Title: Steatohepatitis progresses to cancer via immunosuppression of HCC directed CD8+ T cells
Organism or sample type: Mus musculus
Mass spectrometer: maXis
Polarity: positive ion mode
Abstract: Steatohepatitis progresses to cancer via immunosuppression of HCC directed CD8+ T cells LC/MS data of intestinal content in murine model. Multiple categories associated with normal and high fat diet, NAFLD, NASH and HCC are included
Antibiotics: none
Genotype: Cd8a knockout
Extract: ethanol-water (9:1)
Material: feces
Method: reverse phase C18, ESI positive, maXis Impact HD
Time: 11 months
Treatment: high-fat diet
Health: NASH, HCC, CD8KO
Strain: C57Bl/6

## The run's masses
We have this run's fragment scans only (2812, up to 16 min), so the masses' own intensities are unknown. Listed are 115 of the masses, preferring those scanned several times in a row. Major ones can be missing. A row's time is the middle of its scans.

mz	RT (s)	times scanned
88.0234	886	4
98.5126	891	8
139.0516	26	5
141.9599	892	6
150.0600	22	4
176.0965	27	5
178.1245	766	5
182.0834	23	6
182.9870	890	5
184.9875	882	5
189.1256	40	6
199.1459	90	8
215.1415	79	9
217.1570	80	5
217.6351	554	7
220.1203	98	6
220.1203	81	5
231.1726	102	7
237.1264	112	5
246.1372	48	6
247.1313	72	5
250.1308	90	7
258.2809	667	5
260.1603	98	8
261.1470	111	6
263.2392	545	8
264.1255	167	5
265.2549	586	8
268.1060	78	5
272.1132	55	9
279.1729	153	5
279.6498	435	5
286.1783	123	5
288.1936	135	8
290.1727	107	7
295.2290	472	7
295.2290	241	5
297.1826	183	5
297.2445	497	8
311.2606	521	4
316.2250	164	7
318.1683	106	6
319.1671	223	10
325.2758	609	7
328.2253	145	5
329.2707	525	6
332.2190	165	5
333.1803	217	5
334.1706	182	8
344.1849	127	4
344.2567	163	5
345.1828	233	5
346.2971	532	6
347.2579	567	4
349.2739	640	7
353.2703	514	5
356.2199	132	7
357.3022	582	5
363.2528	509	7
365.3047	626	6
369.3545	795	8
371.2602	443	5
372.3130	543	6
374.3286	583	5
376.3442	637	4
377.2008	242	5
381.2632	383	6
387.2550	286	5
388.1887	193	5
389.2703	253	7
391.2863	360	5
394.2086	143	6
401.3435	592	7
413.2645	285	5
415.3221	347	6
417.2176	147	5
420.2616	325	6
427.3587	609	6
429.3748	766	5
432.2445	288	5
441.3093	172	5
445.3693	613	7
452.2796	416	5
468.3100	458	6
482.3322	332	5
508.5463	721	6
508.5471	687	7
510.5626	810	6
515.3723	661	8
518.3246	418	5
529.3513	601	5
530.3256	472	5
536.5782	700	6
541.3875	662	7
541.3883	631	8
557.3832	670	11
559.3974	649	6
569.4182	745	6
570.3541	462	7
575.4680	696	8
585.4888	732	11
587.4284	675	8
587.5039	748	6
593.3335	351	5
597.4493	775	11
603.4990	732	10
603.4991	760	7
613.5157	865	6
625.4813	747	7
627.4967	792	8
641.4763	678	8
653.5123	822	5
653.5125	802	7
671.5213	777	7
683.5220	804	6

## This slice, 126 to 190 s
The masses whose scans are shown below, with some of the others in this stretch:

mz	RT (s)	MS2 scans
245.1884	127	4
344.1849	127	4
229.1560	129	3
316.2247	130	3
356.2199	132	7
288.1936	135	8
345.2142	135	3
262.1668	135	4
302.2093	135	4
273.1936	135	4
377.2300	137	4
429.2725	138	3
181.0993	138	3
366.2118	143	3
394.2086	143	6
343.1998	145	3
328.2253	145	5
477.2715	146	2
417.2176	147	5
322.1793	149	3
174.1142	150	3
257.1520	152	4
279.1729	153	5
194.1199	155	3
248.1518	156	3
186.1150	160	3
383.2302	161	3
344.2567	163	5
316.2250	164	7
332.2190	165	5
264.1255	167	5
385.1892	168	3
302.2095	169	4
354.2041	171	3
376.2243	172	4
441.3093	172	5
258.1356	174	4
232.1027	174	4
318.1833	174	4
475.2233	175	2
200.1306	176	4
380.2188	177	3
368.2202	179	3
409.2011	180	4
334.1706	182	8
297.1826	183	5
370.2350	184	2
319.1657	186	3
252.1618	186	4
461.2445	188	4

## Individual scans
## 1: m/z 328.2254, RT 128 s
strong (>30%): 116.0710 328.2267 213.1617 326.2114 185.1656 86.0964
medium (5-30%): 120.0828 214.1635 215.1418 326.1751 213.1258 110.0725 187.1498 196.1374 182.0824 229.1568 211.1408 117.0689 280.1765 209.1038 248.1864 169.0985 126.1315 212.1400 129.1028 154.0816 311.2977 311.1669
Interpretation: Tentatively Ile-Val-Pro, CCC(C)C(N)C(=O)NC(C(=O)N1CCCC1C(=O)O)C(C)C or a related isomer (C16H29N3O4, [M+H]+). Confidence 0.50.
Peak formulas, by exact mass:
  m/z 328.2267 C16H30N3O4+ (precursor)
  m/z 248.1864 C12H26NO4+ loss of C4H4N2
  m/z 229.1568 C11H21N2O3+ loss of C5H9NO
  m/z 215.1418 C10H19N2O3+
  m/z 213.1617 C11H21N2O2+
  m/z 213.1258 C10H17N2O3+
  m/z 212.1400 C10H18N3O2+
  m/z 187.1498 C14H19+
  m/z 185.1656 C10H21N2O+
  m/z 182.0824 C9H12NO3+
  m/z 169.0985 C8H13N2O2+
  m/z 154.0816 C3H12N3O4+
  m/z 129.1028 C6H13N2O+
  m/z 120.0828 C8H10N+
  m/z 117.0689 C9H9+
  m/z 116.0710 C5H10NO2+
  m/z 110.0725 C5H8N3+
  m/z 86.0964 C5H12N+
Structure candidates for C16H29N3O4 [M+H]+, most likely first:
  Leu-Val-Pro, CC(C)CC(N)C(=O)NC(C(=O)N1CCCC1C(=O)O)C(C)C: 6%
  Ile-Val-Pro, CCC(C)C(N)C(=O)NC(C(=O)N1CCCC1C(=O)O)C(C)C: 6%
  something else: 88%

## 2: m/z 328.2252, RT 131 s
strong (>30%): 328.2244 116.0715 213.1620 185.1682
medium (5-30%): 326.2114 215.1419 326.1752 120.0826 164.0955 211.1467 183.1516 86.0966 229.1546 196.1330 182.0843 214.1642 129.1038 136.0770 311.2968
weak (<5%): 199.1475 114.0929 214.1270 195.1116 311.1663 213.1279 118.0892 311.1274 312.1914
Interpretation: Tentatively Ile-Val-Pro, CCC(C)C(N)C(=O)NC(C(=O)N1CCCC1C(=O)O)C(C)C or a related isomer (C16H29N3O4, [M+H]+). Confidence 0.50.
Peak formulas, by exact mass:
  m/z 328.2244 C16H30N3O4+ (precursor)
  m/z 312.1914 C15H26N3O4+ loss of CH4
  m/z 229.1546 C11H21N2O3+ loss of C5H9NO
  m/z 215.1419 C10H19N2O3+
  m/z 213.1620 C11H21N2O2+
  m/z 213.1279 C15H17O+
  m/z 211.1467 C11H19N2O2+
  m/z 185.1682 C10H21N2O+
  m/z 183.1516 C10H19N2O+
  m/z 182.0843 C9H12NO3+
  m/z 136.0770 C8H10NO+
  m/z 129.1038 C6H13N2O+
  m/z 120.0826 C8H10N+
  m/z 116.0715 C5H10NO2+
  m/z 114.0929 C6H12NO+
  m/z 86.0966 C5H12N+
Structure candidates for C16H29N3O4 [M+H]+, most likely first:
  Leu-Val-Pro, CC(C)CC(N)C(=O)NC(C(=O)N1CCCC1C(=O)O)C(C)C: 6%
  Ile-Val-Pro, CCC(C)C(N)C(=O)NC(C(=O)N1CCCC1C(=O)O)C(C)C: 6%
  something else: 88%

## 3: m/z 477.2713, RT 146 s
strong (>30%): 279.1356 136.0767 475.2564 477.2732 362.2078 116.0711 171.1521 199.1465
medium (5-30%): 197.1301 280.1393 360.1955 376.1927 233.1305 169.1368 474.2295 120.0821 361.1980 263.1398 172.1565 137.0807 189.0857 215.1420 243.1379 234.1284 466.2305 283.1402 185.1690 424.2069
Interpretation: Ion C24H37N4O6+, likely [M+H]+ of C24H36N4O6; structure open. Confidence 0.97.
Peak formulas, by exact mass:
  m/z 477.2732 C24H37N4O6+ (precursor)
  m/z 362.2078 C19H28N3O4+
  m/z 361.1980 C23H25N2O2+
  m/z 360.1955 C19H26N3O4+
  m/z 283.1402 C12H19N4O4+
  m/z 279.1356 C14H19N2O4+
  m/z 234.1284 C17H16N+
  m/z 233.1305 C13H17N2O2+
  m/z 215.1420 C10H19N2O3+
  m/z 199.1465 C10H19N2O2+
  m/z 197.1301 C10H17N2O2+
  m/z 171.1521 C9H19N2O+
  m/z 169.1368 C9H17N2O+
  m/z 136.0767 C8H10NO+
  m/z 120.0821 C8H10N+
  m/z 116.0711 C5H10NO2+

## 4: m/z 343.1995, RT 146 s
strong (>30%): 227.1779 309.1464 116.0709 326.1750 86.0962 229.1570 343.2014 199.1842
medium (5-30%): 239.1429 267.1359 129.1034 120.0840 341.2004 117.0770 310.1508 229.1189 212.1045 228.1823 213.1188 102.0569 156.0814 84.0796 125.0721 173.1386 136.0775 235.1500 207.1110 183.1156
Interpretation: Ion C15H27N4O5+, likely [M+H]+ of C15H26N4O5; structure open. Confidence 0.92.
Peak formulas, by exact mass:
  m/z 343.2014 C15H27N4O5+ (precursor)
  m/z 326.1750 C15H24N3O5+ loss of NH3
  m/z 267.1359 C13H19N2O4+ loss of C2H8N2O
  m/z 239.1429 C12H19N2O3+
  m/z 229.1570 C11H21N2O3+
  m/z 229.1189 C10H17N2O4+
  m/z 227.1779 C12H23N2O2+
  m/z 213.1188 C5H17N4O5+
  m/z 212.1045 C9H14N3O3+
  m/z 207.1110 C6H15N4O4+
  m/z 199.1842 C11H23N2O+
  m/z 183.1156 C9H15N2O2+
  m/z 156.0814 C11H10N+
  m/z 136.0775 C8H10NO+
  m/z 129.1034 C6H13N2O+
  m/z 125.0721 C6H9N2O+
  m/z 116.0709 C5H10NO2+
  m/z 102.0569 C4H8NO2+
  m/z 86.0962 C5H12N+
  m/z 84.0796 C5H10N+

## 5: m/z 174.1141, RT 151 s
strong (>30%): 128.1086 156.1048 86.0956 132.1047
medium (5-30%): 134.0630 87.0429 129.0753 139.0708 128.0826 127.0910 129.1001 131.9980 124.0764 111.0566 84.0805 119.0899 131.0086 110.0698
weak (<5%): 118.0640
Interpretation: Ion C8H16NO3+, likely [M+H]+ of C8H15NO3; structure open. Confidence 0.93. Class: Carboxylic acids and derivatives.
Peak formulas, by exact mass:
  m/z 156.1048 C8H14NO2+ loss of H2O
  m/z 132.1047 C6H14NO2+ loss of C2H2O
  m/z 128.1086 C7H14NO+ loss of CH2O2
  m/z 124.0764 C7H10NO+
  m/z 87.0429 C4H7O2+ loss of C4H9NO
  m/z 86.0956 C5H12N+ loss of C3H4O3
  m/z 84.0805 C5H10N+ loss of C3H6O3
Structure candidates for C8H15NO3 [M+H]+, most likely first:
  N-acetyl-l-leucine, CC(=O)NC(CC(C)C)C(=O)O: 49%
  N-Acetyl-allo-isoleucine, CCC(C)C(NC(C)=O)C(=O)O: 9%
  N-acetyl-d-norleucine, CCCCC(NC(C)=O)C(=O)O: 4%
  something else: 38%

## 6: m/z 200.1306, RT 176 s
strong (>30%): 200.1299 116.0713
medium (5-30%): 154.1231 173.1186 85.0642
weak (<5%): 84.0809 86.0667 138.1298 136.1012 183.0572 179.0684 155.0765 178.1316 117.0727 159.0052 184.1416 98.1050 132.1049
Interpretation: Ion C10H18NO3+, likely [M+H]+ of C10H17NO3; structure open. Confidence 0.91.
Peak formulas, by exact mass:
  m/z 200.1299 C10H18NO3+ (precursor)
  m/z 173.1186 C9H17O3+ loss of HCN
  m/z 154.1231 C9H16NO+ loss of CH2O2
  m/z 138.1298 C9H16N+ loss of CH2O3
  m/z 116.0713 C5H10NO2+ loss of C5H8O
  m/z 85.0642 C5H9O+
  m/z 84.0809 C5H10N+
Structure candidates for C10H17NO3 [M+H]+, most likely first:
  1-(2-methylbutanoyl)pyrrolidine-2-carboxylic acid, CCC(C)C(=O)N1CCCC1C(=O)O: 13%
  1-(3-methylbutanoyl)pyrrolidine-2-carboxylic acid, CC(C)CC(=O)N1CCCC1C(=O)O: 13%
  1-(2,2-dimethylpropanoyl)pyrrolidine-2-carboxylic acid, CC(C)(C)C(=O)N1CCCC1C(=O)O: 4%
  1-pentanoylpyrrolidine-2-carboxylic acid, CCCCC(=O)N1CCCC1C(=O)O (in silico): 3%
  something else: 67%

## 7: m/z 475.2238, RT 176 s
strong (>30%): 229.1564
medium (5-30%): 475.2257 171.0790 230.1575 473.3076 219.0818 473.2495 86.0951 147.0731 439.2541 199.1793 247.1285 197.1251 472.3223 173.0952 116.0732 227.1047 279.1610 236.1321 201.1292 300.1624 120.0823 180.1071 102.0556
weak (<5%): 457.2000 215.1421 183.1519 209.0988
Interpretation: Ion C20H35N4O7S+, likely [M+H]+ of C20H34N4O7S; structure open. A better scan would help confirm this. Confidence 0.92.
Peak formulas, by exact mass:
  m/z 475.2257 C20H35N4O7S+ (precursor)
  m/z 229.1564 C11H21N2O3+
  m/z 227.1047 C10H15N2O4+
  m/z 215.1421 C10H19N2O3+
  m/z 201.1292 C14H17O+
  m/z 197.1251 C5H17N4O4+
  m/z 183.1519 C10H19N2O+
  m/z 180.1071 C7H18NO2S+
  m/z 173.0952 C7H13N2O3+
  m/z 171.0790 C7H11N2O3+
  m/z 120.0823 C8H10N+
  m/z 116.0732 C5H10NO2+
  m/z 102.0556 C4H8NO2+
Structure candidates for C20H34N4O7S [M+H]+, most likely first:
  CCC(C)C(NC(=O)C1CCCN1C(=O)C(CCSC)NC(=O)C(N)CC(=O)O)C(=O)O (in silico): 8%
  CSCCC(NC(=O)C(N)CC(=O)O)C(=O)N1CCCC1C(=O)NC(CC(C)C)C(=O)O (in silico): 3%
  something else: 89%

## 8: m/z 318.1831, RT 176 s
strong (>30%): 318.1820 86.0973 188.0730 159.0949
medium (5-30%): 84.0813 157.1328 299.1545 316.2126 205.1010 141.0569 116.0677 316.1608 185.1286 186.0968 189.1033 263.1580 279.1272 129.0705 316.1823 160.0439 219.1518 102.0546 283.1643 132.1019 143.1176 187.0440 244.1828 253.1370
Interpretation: Ion formula probably C17H24N3O3+. Confidence 0.58.
Peak formulas, by exact mass:
  m/z 318.1820 C17H24N3O3+ (precursor)
  m/z 253.1370 C16H17N2O+
  m/z 244.1828 C15H22N3+ loss of C2H2O3
  m/z 219.1518 C13H19N2O+ loss of C4H5NO2
  m/z 189.1033 C11H13N2O+
  m/z 188.0730 C11H10NO2+
  m/z 185.1286 C9H17N2O2+
  m/z 143.1176 C7H15N2O+
  m/z 141.0569 C7H9O3+
  m/z 132.1019 C6H14NO2+
  m/z 129.0705 C10H9+
  m/z 102.0546 C4H8NO2+
  m/z 86.0973 C5H12N+
  m/z 84.0813 C5H10N+
Structure candidates for C17H23N3O3 [M+H]+, most likely first:
  H-ile-trp-oh, CCC(C)C(N)C(=O)NC(Cc1c[nH]c2ccccc12)C(=O)O: 15%
  Leu-Trp, CC(C)CC(N)C(=O)NC(Cc1c[nH]c2ccccc12)C(=O)O: 7%
  something else: 78%

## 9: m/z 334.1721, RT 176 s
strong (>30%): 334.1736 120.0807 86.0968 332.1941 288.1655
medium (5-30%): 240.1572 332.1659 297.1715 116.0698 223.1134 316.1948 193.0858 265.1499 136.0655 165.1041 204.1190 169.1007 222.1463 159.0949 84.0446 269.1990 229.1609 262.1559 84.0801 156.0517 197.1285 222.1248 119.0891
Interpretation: Ion C15H28NO5S+, likely [M+H]+ of C15H27NO5S; structure open. Confidence 0.84. Class: Carboxylic acids and derivatives. A better scan would help confirm this.
Peak formulas, by exact mass:
  m/z 334.1736 C15H28NO5S+ (precursor)
  m/z 288.1655 C14H26NO3S+ loss of CH2O2
  m/z 265.1499 C12H25O4S+ loss of C3H3NO
  m/z 169.1007 C13H13+
  m/z 120.0807 C8H10N+
  m/z 119.0891 C6H15S+
  m/z 116.0698 C5H10NO2+
  m/z 86.0968 C5H12N+
  m/z 84.0801 C5H10N+
  m/z 84.0446 C4H6NO+
Structure candidates for C15H27NO5S [M+H]+, most likely first:
  CSCCC(NC(=O)CCCCCCCCC(=O)O)C(=O)O (in silico): 13%
  something else: 87%

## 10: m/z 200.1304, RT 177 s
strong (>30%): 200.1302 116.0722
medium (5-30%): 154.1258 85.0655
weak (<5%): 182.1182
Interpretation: Ion C10H18NO3+, likely [M+H]+ of C10H17NO3; structure open. A better scan would help confirm this. Confidence 0.85.
Peak formulas, by exact mass:
  m/z 200.1302 C10H18NO3+ (precursor)
  m/z 182.1182 C10H16NO2+ loss of H2O
  m/z 116.0722 C5H10NO2+ loss of C5H8O
  m/z 85.0655 C5H9O+

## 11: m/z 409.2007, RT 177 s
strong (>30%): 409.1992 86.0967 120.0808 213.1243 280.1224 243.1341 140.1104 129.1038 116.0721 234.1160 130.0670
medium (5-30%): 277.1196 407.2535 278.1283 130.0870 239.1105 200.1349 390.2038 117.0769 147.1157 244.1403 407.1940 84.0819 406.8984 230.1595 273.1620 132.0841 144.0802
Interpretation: Small ions: 116.0721 C5H10NO2+, 86.0967 C5H12N+, 84.0819 C5H10N+.

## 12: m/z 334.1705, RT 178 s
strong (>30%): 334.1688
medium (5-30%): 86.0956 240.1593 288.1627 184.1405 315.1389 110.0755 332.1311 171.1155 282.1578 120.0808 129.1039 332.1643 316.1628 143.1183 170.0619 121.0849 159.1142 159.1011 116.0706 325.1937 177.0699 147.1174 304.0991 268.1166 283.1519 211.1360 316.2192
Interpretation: Ion C15H28NO5S+, likely [M+H]+ of C15H27NO5S; structure open. Confidence 0.85. Class: Carboxylic acids and derivatives. A better scan would help confirm this.
Peak formulas, by exact mass:
  m/z 334.1688 C15H28NO5S+ (precursor)
  m/z 316.1628 C15H26NO4S+ loss of H2O
  m/z 288.1627 C14H26NO3S+ loss of CH2O2
  m/z 240.1593 C13H22NO3+ loss of C2H6O2S
  m/z 211.1360 C12H19O3+
  m/z 177.0699 C14H9+
  m/z 170.0619 C11H8NO+
  m/z 159.1011 C8H15O3+
  m/z 147.1174 C11H15+
  m/z 120.0808 C8H10N+
  m/z 116.0706 C5H10NO2+
  m/z 86.0956 C5H12N+
Structure candidates for C15H27NO5S [M+H]+, most likely first:
  CSCCC(NC(=O)CCCCCCCCC(=O)O)C(=O)O (in silico): 13%
  something else: 87%

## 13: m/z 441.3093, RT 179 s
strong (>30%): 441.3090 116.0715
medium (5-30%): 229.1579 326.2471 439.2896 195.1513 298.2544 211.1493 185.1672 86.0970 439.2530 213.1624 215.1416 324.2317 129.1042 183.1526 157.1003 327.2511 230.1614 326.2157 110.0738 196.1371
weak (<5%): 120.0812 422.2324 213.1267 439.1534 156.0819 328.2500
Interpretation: Ion C22H41N4O5+, likely [M+H]+ of C22H40N4O5; structure open. Confidence 0.90.
Peak formulas, by exact mass:
  m/z 441.3090 C22H41N4O5+ (precursor)
  m/z 326.2471 C17H32N3O3+
  m/z 326.2157 C21H28NO2+
  m/z 324.2317 C17H30N3O3+
  m/z 215.1416 C10H19N2O3+
  m/z 213.1624 C11H21N2O2+
  m/z 211.1493 C16H19+
  m/z 195.1513 C11H19N2O+
  m/z 185.1672 C10H21N2O+
  m/z 183.1526 C10H19N2O+
  m/z 157.1003 C7H13N2O2+
  m/z 156.0819 C11H10N+
  m/z 129.1042 C6H13N2O+
  m/z 120.0812 C8H10N+
  m/z 116.0715 C5H10NO2+
  m/z 86.0970 C5H12N+

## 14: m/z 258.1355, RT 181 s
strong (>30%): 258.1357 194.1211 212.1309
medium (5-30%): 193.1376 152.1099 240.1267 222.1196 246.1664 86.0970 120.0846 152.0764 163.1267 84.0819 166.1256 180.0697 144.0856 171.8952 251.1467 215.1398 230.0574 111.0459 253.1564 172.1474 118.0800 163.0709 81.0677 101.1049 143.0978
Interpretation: Ion formula probably C12H20NO5+. Confidence 0.82.
Peak formulas, by exact mass:
  m/z 258.1357 C12H20NO5+ (precursor)
  m/z 240.1267 C12H18NO4+ loss of H2O
  m/z 212.1309 C11H18NO3+ loss of CH2O2
  m/z 194.1211 C11H16NO2+ loss of CH2O2 + H2O
  m/z 166.1256 C10H16NO+ loss of C2H4O4
  m/z 152.1099 C9H14NO+
  m/z 111.0459 C6H7O2+
  m/z 86.0970 C5H12N+
  m/z 84.0819 C5H10N+

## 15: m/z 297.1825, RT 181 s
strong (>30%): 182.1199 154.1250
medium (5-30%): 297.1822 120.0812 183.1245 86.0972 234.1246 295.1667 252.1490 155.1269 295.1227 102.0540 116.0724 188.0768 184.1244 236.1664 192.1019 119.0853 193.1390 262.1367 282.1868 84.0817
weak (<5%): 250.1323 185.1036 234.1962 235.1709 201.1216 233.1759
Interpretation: Ion formula probably C15H25N2O4+. Confidence 0.59.
Peak formulas, by exact mass:
  m/z 297.1822 C15H25N2O4+ (precursor)
  m/z 236.1664 C14H22NO2+ loss of CH3NO2
  m/z 192.1019 C11H14NO2+
  m/z 182.1199 C10H16NO2+
  m/z 154.1250 C9H16NO+
  m/z 120.0812 C8H10N+
  m/z 119.0853 C9H11+
  m/z 116.0724 C5H10NO2+
  m/z 102.0540 C4H8NO2+
  m/z 86.0972 C5H12N+
  m/z 84.0817 C5H10N+

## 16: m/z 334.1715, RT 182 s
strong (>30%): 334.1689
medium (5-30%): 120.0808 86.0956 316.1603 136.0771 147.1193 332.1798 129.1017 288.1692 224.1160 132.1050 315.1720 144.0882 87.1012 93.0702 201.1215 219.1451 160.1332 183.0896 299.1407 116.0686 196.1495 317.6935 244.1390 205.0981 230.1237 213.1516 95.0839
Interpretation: Ion C15H28NO5S+, likely [M+H]+ of C15H27NO5S; structure open. Confidence 0.87. Class: Carboxylic acids and derivatives. A better scan would help confirm this.
Peak formulas, by exact mass:
  m/z 334.1689 C15H28NO5S+ (precursor)
  m/z 316.1603 C15H26NO4S+ loss of H2O
  m/z 244.1390 C12H22NO2S+ loss of C3H6O3
  m/z 230.1237 C11H20NO2S+
  m/z 219.1451 C11H23O2S+
  m/z 213.1516 C12H21O3+
  m/z 160.1332 C8H18NO2+
  m/z 147.1193 C11H15+
  m/z 136.0771 C8H10NO+
  m/z 120.0808 C8H10N+
  m/z 93.0702 C7H9+
  m/z 86.0956 C5H12N+
Structure candidates for C15H27NO5S [M+H]+, most likely first:
  CSCCC(NC(=O)CCCCCCCCC(=O)O)C(=O)O (in silico): 13%
  something else: 87%

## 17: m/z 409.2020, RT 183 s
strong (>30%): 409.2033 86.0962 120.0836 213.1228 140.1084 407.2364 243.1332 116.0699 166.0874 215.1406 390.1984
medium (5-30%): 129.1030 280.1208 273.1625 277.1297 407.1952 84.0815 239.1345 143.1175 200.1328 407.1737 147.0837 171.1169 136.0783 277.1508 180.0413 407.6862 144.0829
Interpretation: Small ions: 116.0699 C5H10NO2+, 86.0962 C5H12N+, 84.0815 C5H10N+.

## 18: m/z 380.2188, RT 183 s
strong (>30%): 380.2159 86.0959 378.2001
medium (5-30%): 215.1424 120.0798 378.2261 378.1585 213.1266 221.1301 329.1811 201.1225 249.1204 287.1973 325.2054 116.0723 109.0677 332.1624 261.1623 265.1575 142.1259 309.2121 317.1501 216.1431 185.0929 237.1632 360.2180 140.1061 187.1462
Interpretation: Small ions: 116.0723 C5H10NO2+, 86.0959 C5H12N+.

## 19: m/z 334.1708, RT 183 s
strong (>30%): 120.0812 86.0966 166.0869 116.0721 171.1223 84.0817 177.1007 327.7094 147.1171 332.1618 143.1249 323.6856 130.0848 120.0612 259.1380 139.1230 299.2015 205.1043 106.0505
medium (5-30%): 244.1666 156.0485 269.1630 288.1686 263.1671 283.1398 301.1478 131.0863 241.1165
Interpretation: Losses from the precursor: C2H5NO2 to 259.1380. Small ions: 116.0721 C5H10NO2+, 106.0505 C3H8NO3+, 86.0966 C5H12N+, 84.0817 C5H10N+. Tentative formulas, best first: C15H28NO5S+ 0.18.

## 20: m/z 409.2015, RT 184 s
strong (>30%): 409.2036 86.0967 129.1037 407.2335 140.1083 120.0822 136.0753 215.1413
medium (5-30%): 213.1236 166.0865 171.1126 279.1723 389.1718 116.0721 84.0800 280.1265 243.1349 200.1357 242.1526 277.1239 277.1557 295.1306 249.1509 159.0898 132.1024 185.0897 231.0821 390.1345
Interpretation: Small ions: 116.0721 C5H10NO2+, 86.0967 C5H12N+, 84.0800 C5H10N+.

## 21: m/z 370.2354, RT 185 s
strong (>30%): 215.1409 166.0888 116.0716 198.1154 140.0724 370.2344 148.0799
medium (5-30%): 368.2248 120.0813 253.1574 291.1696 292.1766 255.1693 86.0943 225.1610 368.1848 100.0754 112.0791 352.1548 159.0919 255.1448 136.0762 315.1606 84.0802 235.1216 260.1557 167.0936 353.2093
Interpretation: Losses from the precursor: NH3 to 353.2093. Tentative formulas, best first: C18H32N3O5+ 0.73. If right, neutral C18H31N3O5, [M+H]+. Under C18H32N3O5+: fragments: 353.2093 C18H29N2O5+, 291.1696 C16H23N2O3+, 255.1693 C13H23N2O3+, 253.1574 C13H21N2O3+, 225.1610 C12H21N2O2+, 215.1409 C10H19N2O3+, 198.1154 C10H16NO3+, 166.0888 C9H12NO2+, 159.0919 C10H11N2+, 140.0724 C7H10NO2+, 136.0762 C8H10NO+, 120.0813 C8H10N+, 116.0716 C5H10NO2+, 100.0754 C5H10NO+, 84.0802 C5H10N+.

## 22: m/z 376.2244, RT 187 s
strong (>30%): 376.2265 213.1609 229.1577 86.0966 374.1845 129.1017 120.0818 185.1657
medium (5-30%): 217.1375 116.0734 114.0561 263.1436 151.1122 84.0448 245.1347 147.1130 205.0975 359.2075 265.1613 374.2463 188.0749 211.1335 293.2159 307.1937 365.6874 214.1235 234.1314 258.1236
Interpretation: Ion C20H30N3O4+, likely [M+H]+ of C20H29N3O4; structure open. A better scan would help confirm this. Confidence 0.74.
Peak formulas, by exact mass:
  m/z 376.2265 C20H30N3O4+ (precursor)
  m/z 307.1937 C18H27O4+ loss of C2H3N3
  m/z 293.2159 C18H29O3+ loss of C2HN3O
  m/z 265.1613 C19H21O+
  m/z 258.1236 C14H16N3O2+
  m/z 245.1347 C19H17+
  m/z 234.1314 C17H16N+
  m/z 229.1577 C11H21N2O3+
  m/z 217.1375 C13H17N2O+
  m/z 214.1235 C14H16NO+
  m/z 213.1609 C11H21N2O2+
  m/z 211.1335 C12H19O3+
  m/z 205.0975 C11H13N2O2+
  m/z 185.1657 C10H21N2O+
  m/z 151.1122 C10H15O+
  m/z 147.1130 C6H15N2O2+
  m/z 129.1017 C6H13N2O+
  m/z 120.0818 C8H10N+
  m/z 116.0734 C5H10NO2+
  m/z 114.0561 C5H8NO2+
  m/z 86.0966 C5H12N+
  m/z 84.0448 C4H6NO+
Structure candidates for C20H29N3O4 [M+H]+, most likely first:
  Ile-Phe-Pro, CCC(C)C(N)C(=O)NC(Cc1ccccc1)C(=O)N1CCCC1C(=O)O: 10%
  Leu-Phe-Pro, CC(C)CC(N)C(=O)NC(Cc1ccccc1)C(=O)N1CCCC1C(=O)O: 10%
  Phe-Leu-Pro, CC(C)CC(NC(=O)C(N)Cc1ccccc1)C(=O)N1CCCC1C(=O)O: 7%
  Phe-Ile-Pro, CCC(C)C(NC(=O)C(N)Cc1ccccc1)C(=O)N1CCCC1C(=O)O: 6%
  Phe-Pro-Ile, CCC(C)C(NC(=O)C1CCCN1C(=O)C(N)Cc1ccccc1)C(=O)O: 5%
  something else: 62%

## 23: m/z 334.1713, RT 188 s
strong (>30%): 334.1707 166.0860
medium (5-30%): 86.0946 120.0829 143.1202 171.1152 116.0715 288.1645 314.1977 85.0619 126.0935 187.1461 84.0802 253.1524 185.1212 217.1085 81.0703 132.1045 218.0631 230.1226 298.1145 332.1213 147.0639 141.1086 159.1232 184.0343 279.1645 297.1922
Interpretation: Ion C15H28NO5S+, likely [M+H]+ of C15H27NO5S; structure open. Confidence 0.82. Class: Carboxylic acids and derivatives. A better scan would help confirm this.
Peak formulas, by exact mass:
  m/z 334.1707 C15H28NO5S+ (precursor)
  m/z 288.1645 C14H26NO3S+ loss of CH2O2
  m/z 279.1645 C13H27O4S+ loss of C2HNO
  m/z 230.1226 C11H20NO2S+
  m/z 166.0860 C9H12NO2+
  m/z 159.1232 C9H19S+
  m/z 132.1045 C6H14NO2+
  m/z 126.0935 C7H12NO+
  m/z 120.0829 C8H10N+
  m/z 116.0715 C5H10NO2+
  m/z 84.0802 C5H10N+
  m/z 81.0703 C6H9+
Structure candidates for C15H27NO5S [M+H]+, most likely first:
  CSCCC(NC(=O)CCCCCCCCC(=O)O)C(=O)O (in silico): 13%
  something else: 87%

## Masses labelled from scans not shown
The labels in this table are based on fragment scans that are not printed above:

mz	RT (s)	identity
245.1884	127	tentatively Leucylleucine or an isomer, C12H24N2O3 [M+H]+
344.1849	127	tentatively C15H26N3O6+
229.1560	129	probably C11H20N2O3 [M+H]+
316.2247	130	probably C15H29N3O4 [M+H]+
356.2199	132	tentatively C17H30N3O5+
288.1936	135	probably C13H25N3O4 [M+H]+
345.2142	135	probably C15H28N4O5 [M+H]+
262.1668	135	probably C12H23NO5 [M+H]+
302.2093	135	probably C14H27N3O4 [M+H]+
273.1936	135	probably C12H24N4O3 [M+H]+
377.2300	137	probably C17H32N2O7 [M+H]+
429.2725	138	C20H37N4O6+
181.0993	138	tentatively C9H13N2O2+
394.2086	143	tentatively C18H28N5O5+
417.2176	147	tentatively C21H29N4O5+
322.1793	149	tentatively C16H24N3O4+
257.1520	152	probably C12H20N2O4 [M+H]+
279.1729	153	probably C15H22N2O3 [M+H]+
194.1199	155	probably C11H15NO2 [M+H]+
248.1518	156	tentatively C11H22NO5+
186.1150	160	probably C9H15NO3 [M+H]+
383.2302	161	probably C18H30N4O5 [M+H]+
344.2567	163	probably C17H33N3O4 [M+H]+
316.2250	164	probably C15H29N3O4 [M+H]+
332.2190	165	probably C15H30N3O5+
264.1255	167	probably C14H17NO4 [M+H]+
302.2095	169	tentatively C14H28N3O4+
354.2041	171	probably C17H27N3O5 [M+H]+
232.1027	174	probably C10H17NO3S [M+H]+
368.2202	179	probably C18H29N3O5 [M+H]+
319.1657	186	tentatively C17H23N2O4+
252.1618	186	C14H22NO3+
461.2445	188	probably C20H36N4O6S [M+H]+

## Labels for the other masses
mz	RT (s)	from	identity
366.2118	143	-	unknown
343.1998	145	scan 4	probably C15H26N4O5 [M+H]+
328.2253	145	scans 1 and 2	tentatively Ile-Val-Pro or an isomer, C16H29N3O4 [M+H]+
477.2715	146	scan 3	probably C24H36N4O6 [M+H]+
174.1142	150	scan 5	probably C8H15NO3 [M+H]+
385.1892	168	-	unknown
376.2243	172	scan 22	probably C20H29N3O4 [M+H]+
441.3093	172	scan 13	probably C22H40N4O5 [M+H]+
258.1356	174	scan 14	tentatively C12H20NO5+
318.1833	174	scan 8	tentatively C17H24N3O3+
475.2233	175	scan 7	probably C20H34N4O7S [M+H]+
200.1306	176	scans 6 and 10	probably C10H17NO3 [M+H]+
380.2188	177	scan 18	unknown
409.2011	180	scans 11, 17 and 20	unknown
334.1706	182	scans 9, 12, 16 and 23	probably C15H27NO5S [M+H]+
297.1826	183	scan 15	tentatively C15H25N2O4+
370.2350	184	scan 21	unknown